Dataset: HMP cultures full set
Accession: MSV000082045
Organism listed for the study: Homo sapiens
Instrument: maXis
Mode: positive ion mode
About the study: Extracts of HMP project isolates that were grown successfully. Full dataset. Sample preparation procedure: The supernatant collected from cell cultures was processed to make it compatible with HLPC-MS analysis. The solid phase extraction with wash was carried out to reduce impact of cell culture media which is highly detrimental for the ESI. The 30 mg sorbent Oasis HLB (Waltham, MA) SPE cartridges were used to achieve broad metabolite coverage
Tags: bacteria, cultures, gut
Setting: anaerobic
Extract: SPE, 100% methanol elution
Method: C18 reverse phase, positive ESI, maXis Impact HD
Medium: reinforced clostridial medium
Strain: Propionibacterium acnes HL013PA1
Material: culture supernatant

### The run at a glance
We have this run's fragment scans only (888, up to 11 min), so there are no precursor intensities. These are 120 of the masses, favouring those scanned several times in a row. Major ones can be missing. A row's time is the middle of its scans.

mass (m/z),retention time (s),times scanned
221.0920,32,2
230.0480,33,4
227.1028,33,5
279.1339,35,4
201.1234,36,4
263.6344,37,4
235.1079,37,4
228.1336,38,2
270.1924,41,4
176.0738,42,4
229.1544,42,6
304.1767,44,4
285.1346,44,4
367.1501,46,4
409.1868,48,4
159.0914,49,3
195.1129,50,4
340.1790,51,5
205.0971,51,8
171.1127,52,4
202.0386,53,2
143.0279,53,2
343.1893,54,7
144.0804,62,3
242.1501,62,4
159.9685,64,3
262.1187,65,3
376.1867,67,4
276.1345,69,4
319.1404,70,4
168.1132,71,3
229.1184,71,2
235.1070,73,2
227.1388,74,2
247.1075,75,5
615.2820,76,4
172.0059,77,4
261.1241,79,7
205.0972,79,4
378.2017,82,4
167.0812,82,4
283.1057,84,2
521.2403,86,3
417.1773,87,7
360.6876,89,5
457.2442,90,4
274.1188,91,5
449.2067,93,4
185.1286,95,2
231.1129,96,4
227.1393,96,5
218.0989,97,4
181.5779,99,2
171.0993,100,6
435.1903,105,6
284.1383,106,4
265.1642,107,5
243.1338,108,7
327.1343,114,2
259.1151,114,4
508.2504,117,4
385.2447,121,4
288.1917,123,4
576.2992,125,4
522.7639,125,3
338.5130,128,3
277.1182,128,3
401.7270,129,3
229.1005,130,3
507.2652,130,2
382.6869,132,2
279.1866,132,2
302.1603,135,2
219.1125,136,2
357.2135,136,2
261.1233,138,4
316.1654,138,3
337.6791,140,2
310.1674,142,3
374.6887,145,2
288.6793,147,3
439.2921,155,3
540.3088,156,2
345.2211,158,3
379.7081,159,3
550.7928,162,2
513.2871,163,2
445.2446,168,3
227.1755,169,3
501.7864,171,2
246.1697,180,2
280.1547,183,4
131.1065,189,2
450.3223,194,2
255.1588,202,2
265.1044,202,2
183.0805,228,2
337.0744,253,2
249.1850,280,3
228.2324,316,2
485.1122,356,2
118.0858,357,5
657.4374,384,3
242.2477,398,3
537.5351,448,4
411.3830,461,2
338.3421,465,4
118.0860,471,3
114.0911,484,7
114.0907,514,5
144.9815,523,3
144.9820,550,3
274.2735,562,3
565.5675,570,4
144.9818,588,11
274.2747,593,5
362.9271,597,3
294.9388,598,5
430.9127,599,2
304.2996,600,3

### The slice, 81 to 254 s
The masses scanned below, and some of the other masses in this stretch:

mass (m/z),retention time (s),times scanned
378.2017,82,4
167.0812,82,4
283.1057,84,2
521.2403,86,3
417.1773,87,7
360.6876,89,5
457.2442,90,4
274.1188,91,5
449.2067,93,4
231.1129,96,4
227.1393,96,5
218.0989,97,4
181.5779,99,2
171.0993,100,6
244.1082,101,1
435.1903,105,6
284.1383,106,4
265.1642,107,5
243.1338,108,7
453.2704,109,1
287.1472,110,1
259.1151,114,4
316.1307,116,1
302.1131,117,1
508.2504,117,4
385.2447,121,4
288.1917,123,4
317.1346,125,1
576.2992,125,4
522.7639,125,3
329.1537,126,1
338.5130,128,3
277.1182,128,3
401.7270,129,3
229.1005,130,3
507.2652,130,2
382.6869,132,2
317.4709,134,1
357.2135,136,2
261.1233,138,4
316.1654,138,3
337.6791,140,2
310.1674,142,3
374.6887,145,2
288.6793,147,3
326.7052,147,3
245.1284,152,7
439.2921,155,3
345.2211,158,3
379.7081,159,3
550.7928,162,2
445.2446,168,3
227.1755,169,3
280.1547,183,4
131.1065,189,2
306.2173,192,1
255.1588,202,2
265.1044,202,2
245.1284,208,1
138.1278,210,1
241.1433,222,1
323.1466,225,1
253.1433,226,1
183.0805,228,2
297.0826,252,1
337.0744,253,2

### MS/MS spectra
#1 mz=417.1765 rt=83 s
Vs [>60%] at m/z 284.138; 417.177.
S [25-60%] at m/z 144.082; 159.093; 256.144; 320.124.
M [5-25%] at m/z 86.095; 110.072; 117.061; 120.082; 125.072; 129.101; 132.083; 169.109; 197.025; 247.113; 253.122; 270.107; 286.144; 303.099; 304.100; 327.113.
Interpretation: Likely formula C20H24N4O6 ([M+H]+, ion C20H25N4O6+).
Peak formulas, by exact mass:
- 86.095: C5H12N+
- 120.082: C8H10N+
- 247.113: C18H15O+ loss of C2H10N4O5
- 253.122: C17H17O2+ loss of C3H8N4O4
- 256.144: C15H18N3O+ loss of C5H7NO5
- 270.107: C11H16N3O5+ loss of C9H9NO
- 284.138: C16H18N3O2+ loss of C4H7NO4
- 303.099: C18H13N3O2+•
- 320.124: C15H18N3O5+ loss of C5H7NO
- 417.177: precursor
Ranked candidates for C20H24N4O6 [M+H]+:
- 0.20 O=C(O)CC(NC(=O)C(Cc1c[nH]c2ccccc12)NC(=O)C1CCCN1)C(=O)O
- 0.05 NC(Cc1c[nH]c2ccccc12)C(=O)N1CCCC1C(=O)NC(CC(=O)O)C(=O)O
- 0.75 none of these

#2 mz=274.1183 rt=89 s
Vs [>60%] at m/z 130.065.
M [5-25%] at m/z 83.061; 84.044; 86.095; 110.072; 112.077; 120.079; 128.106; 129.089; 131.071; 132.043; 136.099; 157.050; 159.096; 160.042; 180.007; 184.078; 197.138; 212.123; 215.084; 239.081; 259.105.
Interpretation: Tentative composition C14H16N3O3+. A better scan would help confirm this.

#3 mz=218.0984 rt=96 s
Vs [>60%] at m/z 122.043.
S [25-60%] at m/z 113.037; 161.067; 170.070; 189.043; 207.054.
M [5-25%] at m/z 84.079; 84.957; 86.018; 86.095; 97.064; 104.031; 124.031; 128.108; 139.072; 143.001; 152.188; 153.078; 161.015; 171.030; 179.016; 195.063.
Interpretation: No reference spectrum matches. No formula scored well. Fragments with one fitting formula: 86.095 C5H12N+.

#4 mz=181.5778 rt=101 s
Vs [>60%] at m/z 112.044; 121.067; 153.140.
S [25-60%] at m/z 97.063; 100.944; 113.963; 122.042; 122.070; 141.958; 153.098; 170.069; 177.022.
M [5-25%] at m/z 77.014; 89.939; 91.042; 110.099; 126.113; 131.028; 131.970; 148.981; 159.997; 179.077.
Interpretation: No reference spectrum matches. No formula scored well.

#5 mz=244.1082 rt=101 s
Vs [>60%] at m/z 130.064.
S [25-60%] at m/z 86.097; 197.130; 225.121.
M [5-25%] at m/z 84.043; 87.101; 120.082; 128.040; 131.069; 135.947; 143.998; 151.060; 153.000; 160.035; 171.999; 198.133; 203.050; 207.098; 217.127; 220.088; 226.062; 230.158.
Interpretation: Likely formula C13H13N3O2 ([M+H]+, ion C13H14N3O2+).
Peak formulas, by exact mass:
- 130.064: C9H8N+ loss of C4H6N2O2

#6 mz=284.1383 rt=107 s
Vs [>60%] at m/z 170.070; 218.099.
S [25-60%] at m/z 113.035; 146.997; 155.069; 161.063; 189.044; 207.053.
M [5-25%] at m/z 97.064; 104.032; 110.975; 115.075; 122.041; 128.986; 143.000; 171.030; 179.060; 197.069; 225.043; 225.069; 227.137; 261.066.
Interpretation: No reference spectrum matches. No formula scored well.

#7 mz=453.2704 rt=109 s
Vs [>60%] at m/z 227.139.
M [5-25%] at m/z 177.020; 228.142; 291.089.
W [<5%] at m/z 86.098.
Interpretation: Tentative composition C22H37N4O6+.
Peak formulas, by exact mass:
- 227.139: C11H19N2O3+

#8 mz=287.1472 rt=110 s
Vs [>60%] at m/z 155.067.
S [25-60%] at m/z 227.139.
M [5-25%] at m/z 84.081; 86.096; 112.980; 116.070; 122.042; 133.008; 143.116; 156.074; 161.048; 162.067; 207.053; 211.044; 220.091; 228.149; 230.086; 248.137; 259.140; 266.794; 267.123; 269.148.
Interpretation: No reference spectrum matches. No formula scored well. Fragments with one fitting formula: 116.070 C5H10NO2+, 86.096 C5H12N+, 84.081 C5H10N+.

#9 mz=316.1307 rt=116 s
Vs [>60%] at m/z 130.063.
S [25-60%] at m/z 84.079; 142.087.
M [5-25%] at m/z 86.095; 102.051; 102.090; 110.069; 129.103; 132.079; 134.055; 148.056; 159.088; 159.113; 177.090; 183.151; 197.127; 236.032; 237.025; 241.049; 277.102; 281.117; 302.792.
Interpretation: Likely formula C16H17N3O4 ([M+H]+, ion C16H18N3O4+). A better scan would help confirm this.
Peak formulas, by exact mass:
- 102.090: C5H12NO+
- 132.079: C9H10N+ loss of C7H8N2O4
- 134.055: C3H8N3O3+ loss of C13H10O
- 142.087: C7H12NO2+ loss of C9H6N2O2
- 177.090: C11H13O2+ loss of C5H5N3O2
- 241.049: C14H9O4+ loss of C2H9N3

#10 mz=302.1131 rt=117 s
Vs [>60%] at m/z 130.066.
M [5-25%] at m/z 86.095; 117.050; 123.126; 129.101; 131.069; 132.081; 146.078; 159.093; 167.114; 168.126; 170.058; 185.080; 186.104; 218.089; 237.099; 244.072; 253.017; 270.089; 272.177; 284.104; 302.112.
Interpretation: Tentative composition C15H16N3O4+.
Peak formulas, by exact mass:
- 130.066: C9H8N+ loss of C6H8N2O4
- 132.081: C9H10N+ loss of C6H6N2O4
- 185.080: C9H13O4+ loss of C6H3N3
- 244.072: C12H10N3O3+ loss of C3H6O
- 284.104: C15H14N3O3+ loss of H2O
- 302.112: precursor

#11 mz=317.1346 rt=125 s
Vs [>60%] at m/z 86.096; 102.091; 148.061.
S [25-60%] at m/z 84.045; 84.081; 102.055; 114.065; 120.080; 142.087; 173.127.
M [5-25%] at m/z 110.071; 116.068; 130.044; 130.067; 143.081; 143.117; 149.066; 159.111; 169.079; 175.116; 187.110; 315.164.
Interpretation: Likely formula C13H20N2O7 ([M+H]+, ion C13H21N2O7+). A better scan would help confirm this.
Peak formulas, by exact mass:
- 84.045: C4H6NO+
- 84.081: C5H10N+
- 86.096: C5H12N+
- 102.055: C4H8NO2+
- 102.091: C5H12NO+
- 120.080: C8H10N+ loss of C5H11NO7
- 142.087: C7H12NO2+ loss of C6H9NO5
- 143.081: C6H11N2O2+ loss of C7H10O5
- 143.117: C7H15N2O+ loss of C6H6O6
- 148.061: C5H10NO4+ loss of C8H11NO3
- 173.127: C8H17N2O2+ loss of C5H4O5

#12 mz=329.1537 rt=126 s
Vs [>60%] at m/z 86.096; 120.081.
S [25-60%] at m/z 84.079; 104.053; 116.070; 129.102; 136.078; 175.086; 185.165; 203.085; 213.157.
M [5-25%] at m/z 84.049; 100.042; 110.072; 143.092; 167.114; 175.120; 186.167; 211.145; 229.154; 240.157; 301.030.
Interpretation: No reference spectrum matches. No formula scored well. Fragments with one fitting formula: 120.081 C8H10N+, 116.070 C5H10NO2+, 86.096 C5H12N+. Commonly read as 120.081 (phenylalanine immonium), 86.096 (leucine or isoleucine immonium), though other structures fit.

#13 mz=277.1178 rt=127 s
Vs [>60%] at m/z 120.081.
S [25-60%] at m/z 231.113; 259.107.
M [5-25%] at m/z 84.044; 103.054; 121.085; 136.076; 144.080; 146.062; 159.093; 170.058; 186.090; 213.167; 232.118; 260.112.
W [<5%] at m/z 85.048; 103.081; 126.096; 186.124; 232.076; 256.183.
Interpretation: Tentatively 3-(5-benzyl-3,6-dioxopiperazin-2-yl)propanoic acid, O=C(O)CCC1NC(=O)C(Cc2ccccc2)NC1=O or a related isomer (C14H16N2O4, [M+H]+).
Peak formulas, by exact mass:
- 84.044: C4H6NO+ loss of C10H11NO3
- 103.054: C8H7+ loss of C6H10N2O4
- 120.081: C8H10N+ loss of C6H7NO4
- 136.076: C8H10NO+ loss of C6H7NO3
- 144.080: C10H10N+ loss of C4H7NO4
- 186.090: C12H12NO+ loss of C2H5NO3
- 231.113: C13H15N2O2+ loss of CH2O2
- 259.107: C14H15N2O3+ loss of H2O

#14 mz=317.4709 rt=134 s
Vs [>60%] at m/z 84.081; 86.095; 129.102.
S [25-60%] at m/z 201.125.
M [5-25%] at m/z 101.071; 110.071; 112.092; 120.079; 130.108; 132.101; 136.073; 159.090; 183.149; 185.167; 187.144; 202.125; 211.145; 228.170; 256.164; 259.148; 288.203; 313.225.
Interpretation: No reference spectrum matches. No formula scored well. Fragments with one fitting formula: 101.071 C4H9N2O+, 86.095 C5H12N+, 84.081 C5H10N+. Commonly read as 86.095 (leucine or isoleucine immonium), 84.081 (lysine or pipecolate immonium), though other structures fit.

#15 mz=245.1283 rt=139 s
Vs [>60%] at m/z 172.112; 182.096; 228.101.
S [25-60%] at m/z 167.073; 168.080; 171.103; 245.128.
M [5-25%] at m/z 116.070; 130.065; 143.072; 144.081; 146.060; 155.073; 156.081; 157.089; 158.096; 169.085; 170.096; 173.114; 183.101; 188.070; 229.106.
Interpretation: Tentatively CC1(C)NC(C(=O)O)Cc2c1[nH]c1ccccc21 or a related isomer (C14H16N2O2, [M+H]+).
Peak formulas, by exact mass:
- 116.070: C5H10NO2+ loss of C9H7N
- 130.065: C9H8N+ loss of C5H9NO2
- 144.081: C10H10N+ loss of C4H7NO2
- 146.060: C9H8NO+ loss of C5H9NO
- 156.081: C11H10N+ loss of C3H7NO2
- 157.089: C11H11N+•
- 158.096: C11H12N+ loss of C3H5NO2
- 167.073: C12H9N+•
- 168.080: C12H10N+ loss of C2H7NO2
- 170.096: C12H12N+ loss of C2H5NO2
- 171.103: C12H13N+•
- 172.112: C12H14N+ loss of C2H3NO2
- 182.096: C13H12N+ loss of CH5NO2
- 188.070: C11H10NO2+ loss of C3H7N
- 228.101: C14H14NO2+ loss of NH3
- 245.128: precursor
Ranked candidates for C14H16N2O2 [M+H]+:
- 0.36 CC1(C)NC(C(=O)O)Cc2c1[nH]c1ccccc21
- 0.18 CCC1NC(C(=O)O)Cc2c1[nH]c1ccccc21
- 0.46 none of these

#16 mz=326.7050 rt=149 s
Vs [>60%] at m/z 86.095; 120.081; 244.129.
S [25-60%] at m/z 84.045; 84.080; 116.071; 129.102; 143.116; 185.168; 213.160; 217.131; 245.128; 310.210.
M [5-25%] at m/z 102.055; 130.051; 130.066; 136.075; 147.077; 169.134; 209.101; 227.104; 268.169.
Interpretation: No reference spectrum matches. No formula scored well. Fragments with one fitting formula: 120.081 C8H10N+, 116.071 C5H10NO2+, 102.055 C4H8NO2+, 84.080 C5H10N+, 84.045 C4H6NO+. Commonly read as 120.081 (phenylalanine immonium), 84.080 (lysine or pipecolate immonium), 84.045 (glutamate or glutamine fragment), though other structures fit.

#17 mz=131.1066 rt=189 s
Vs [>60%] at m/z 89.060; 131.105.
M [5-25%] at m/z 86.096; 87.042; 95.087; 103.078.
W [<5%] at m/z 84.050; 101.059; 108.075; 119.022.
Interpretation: Likely formula C7H14O2 ([M+H]+, ion C7H15O2+). A better scan would help confirm this.
Peak formulas, by exact mass:
- 101.059: C5H9O2+ loss of C2H6
- 131.105: precursor
Ranked candidates for C7H14O2 [M+H]+:
- 0.32 Heptanoate, CCCCCCC(=O)O
- 0.05 2-methylhexanoic acid, CCCCC(C)C(=O)O
- 0.04 5-methylhexanoic acid, CC(C)CCCC(=O)O
- 0.04 CCCC(C)CC(=O)O
- 0.03 Methyl hexanoate, CCCCCC(=O)OC
- 0.52 none of these

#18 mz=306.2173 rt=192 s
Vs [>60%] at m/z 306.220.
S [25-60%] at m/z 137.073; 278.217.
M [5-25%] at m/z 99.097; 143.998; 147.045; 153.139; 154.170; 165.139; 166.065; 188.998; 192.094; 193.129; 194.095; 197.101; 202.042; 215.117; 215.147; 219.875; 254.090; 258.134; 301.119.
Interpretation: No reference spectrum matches. No formula scored well. Fragments with one fitting formula: 165.139 C10H17N2+, 153.139 C9H17N2+.

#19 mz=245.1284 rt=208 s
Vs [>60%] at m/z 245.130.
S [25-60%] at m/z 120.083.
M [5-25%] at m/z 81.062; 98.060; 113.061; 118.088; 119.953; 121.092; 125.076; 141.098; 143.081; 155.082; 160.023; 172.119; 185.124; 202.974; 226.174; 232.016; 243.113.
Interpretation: Likely formula C14H16N2O2 ([M+H]+, ion C14H17N2O2+).

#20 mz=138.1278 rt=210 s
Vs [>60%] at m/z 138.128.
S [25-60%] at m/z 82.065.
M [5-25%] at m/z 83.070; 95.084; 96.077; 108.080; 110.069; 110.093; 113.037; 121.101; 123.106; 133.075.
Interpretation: Composition C9H16N+; not identified further. A better scan would help confirm this.
Peak formulas, by exact mass:
- 82.065: C5H8N+ loss of C4H8
- 95.084: C7H11+ loss of C2H5N
- 108.080: C7H10N+ loss of C2H6
- 121.101: C9H13+ loss of NH3
- 138.128: precursor

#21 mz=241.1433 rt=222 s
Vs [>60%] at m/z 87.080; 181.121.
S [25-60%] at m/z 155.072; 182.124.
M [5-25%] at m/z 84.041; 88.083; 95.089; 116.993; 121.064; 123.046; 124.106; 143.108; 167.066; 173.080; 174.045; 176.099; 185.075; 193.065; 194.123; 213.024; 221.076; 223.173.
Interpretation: Tentative composition C13H21O4+. A better scan would help confirm this.
Peak formulas, by exact mass:
- 87.080: C5H11O+ loss of C8H10O3
- 121.064: C8H9O+ loss of C5H12O3
- 173.080: C8H13O4+ loss of C5H8
- 181.121: C11H17O2+ loss of C2H4O2

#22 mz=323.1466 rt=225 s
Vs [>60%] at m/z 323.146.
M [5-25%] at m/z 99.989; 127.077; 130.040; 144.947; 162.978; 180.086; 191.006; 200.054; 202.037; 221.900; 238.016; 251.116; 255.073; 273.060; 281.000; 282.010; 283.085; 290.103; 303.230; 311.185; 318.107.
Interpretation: Tentative composition C15H24NaO6+. Another ion of the same compound would help confirm this. Much of the strong signal is not assigned to this ion.

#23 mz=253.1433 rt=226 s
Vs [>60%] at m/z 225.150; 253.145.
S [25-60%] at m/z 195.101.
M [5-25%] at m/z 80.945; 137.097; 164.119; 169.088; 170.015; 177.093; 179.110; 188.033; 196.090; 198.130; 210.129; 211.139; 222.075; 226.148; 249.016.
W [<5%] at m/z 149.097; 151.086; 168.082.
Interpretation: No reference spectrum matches. Formula candidates: C14H21O4+ 0.24.

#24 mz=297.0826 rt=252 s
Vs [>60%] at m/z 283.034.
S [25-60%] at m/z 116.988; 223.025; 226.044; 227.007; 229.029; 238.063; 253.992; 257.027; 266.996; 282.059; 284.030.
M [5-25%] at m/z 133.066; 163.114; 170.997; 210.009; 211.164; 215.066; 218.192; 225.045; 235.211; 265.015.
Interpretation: Likely siloxane background ion.

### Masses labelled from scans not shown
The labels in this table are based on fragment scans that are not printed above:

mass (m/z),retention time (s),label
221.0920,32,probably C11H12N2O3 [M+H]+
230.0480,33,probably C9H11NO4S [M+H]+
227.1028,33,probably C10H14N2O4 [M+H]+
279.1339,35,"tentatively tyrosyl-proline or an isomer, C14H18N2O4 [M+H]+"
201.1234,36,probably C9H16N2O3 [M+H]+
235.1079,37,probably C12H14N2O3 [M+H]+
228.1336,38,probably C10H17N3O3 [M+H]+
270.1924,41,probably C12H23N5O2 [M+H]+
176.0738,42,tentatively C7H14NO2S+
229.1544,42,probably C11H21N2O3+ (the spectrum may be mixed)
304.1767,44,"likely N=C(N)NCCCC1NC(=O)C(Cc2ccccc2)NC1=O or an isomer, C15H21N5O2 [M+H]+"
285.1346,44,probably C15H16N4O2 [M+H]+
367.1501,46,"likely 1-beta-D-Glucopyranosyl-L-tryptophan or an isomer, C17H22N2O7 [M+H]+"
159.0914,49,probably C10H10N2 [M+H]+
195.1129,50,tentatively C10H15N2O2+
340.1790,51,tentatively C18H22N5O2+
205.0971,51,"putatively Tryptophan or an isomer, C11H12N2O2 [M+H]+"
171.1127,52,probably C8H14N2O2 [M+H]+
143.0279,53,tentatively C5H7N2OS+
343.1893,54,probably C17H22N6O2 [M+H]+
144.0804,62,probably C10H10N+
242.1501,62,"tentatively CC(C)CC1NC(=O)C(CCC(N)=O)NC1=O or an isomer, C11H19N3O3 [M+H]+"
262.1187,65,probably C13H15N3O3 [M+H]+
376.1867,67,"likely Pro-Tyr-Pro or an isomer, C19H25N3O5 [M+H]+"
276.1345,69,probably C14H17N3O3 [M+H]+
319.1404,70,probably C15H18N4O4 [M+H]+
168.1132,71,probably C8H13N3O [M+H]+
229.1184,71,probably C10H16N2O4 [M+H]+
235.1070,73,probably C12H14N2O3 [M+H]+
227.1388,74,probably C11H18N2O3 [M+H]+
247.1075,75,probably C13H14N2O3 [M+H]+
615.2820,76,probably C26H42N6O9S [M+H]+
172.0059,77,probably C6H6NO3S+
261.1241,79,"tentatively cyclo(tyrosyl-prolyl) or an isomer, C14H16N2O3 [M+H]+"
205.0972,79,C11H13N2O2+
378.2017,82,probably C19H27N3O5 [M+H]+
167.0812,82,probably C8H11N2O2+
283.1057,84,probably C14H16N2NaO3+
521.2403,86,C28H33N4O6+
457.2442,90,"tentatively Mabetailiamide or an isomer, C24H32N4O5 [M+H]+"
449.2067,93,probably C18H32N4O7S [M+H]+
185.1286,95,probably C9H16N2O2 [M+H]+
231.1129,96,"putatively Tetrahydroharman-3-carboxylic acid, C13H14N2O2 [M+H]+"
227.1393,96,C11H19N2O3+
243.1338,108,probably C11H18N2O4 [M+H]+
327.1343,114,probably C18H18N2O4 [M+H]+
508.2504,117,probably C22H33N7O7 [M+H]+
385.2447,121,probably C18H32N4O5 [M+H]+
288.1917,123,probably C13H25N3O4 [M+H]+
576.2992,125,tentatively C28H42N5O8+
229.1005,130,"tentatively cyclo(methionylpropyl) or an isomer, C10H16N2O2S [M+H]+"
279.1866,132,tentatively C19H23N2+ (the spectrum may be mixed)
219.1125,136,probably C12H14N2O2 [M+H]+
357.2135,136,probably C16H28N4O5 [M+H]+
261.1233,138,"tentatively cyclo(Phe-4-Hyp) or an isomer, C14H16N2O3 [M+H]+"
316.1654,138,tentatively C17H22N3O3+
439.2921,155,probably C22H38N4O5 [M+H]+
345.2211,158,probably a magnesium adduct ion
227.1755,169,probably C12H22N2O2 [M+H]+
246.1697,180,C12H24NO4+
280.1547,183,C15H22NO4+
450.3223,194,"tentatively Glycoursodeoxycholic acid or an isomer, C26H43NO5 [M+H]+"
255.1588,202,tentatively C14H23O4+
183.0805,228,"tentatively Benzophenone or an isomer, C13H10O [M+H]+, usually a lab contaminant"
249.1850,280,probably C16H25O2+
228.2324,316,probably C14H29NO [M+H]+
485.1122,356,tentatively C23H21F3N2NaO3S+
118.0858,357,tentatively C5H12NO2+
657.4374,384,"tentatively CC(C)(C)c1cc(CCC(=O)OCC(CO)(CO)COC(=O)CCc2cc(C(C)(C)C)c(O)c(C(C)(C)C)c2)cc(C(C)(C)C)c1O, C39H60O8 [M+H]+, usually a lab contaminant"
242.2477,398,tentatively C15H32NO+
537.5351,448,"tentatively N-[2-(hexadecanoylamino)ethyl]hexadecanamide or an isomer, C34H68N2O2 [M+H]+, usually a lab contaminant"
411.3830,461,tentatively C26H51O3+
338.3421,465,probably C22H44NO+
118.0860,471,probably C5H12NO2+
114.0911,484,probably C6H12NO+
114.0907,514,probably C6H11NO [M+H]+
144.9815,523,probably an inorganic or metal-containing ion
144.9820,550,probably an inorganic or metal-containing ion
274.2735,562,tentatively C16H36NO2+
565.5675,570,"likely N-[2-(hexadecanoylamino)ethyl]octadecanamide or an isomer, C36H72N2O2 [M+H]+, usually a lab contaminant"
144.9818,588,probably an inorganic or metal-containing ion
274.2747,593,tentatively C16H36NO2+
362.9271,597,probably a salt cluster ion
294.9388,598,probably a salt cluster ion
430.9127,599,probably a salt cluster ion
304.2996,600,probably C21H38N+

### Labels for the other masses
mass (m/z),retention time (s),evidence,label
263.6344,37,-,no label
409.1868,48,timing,probably [2M+H]+ of the molecule that gives 205.0971 (putatively Tryptophan or an isomer)
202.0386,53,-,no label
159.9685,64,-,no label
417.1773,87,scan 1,probably C20H24N4O6 [M+H]+
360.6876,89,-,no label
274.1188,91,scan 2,tentatively C14H16N3O3+
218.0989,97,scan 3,no label
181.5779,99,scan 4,no label
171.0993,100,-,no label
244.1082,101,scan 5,probably C13H13N3O2 [M+H]+
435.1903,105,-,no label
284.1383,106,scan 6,no label
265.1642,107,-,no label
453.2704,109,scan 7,tentatively C22H37N4O6+
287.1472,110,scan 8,no label
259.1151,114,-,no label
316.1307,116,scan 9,probably C16H17N3O4 [M+H]+
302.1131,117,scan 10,tentatively C15H16N3O4+
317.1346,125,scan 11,probably C13H20N2O7 [M+H]+
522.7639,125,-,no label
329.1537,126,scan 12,no label
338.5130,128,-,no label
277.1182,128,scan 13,"tentatively 3-(5-benzyl-3,6-dioxopiperazin-2-yl)propanoic acid or an isomer, C14H16N2O4 [M+H]+"
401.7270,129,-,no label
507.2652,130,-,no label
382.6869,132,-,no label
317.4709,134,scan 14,no label
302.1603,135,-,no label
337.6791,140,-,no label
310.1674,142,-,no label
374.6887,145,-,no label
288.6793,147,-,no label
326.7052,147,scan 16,no label
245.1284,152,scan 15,"tentatively CC1(C)NC(C(=O)O)Cc2c1[nH]c1ccccc21 or an isomer, C14H16N2O2 [M+H]+"
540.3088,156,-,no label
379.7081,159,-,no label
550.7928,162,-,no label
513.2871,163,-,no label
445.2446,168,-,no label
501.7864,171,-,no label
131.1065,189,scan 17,probably C7H14O2 [M+H]+
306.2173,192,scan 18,no label
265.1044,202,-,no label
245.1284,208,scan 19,probably C14H16N2O2 [M+H]+
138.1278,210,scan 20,probably C9H16N+
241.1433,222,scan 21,tentatively C13H21O4+
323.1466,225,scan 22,tentatively C15H24NaO6+ (the spectrum may be mixed)
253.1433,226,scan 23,no label
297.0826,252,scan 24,probably a siloxane background ion
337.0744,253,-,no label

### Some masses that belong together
- At 51 s, 2 masses probably come from one molecule, putatively Tryptophan or an isomer (C11H12N2O2): 205.0971 [M+H]+ and 409.1868 [2M+H]+.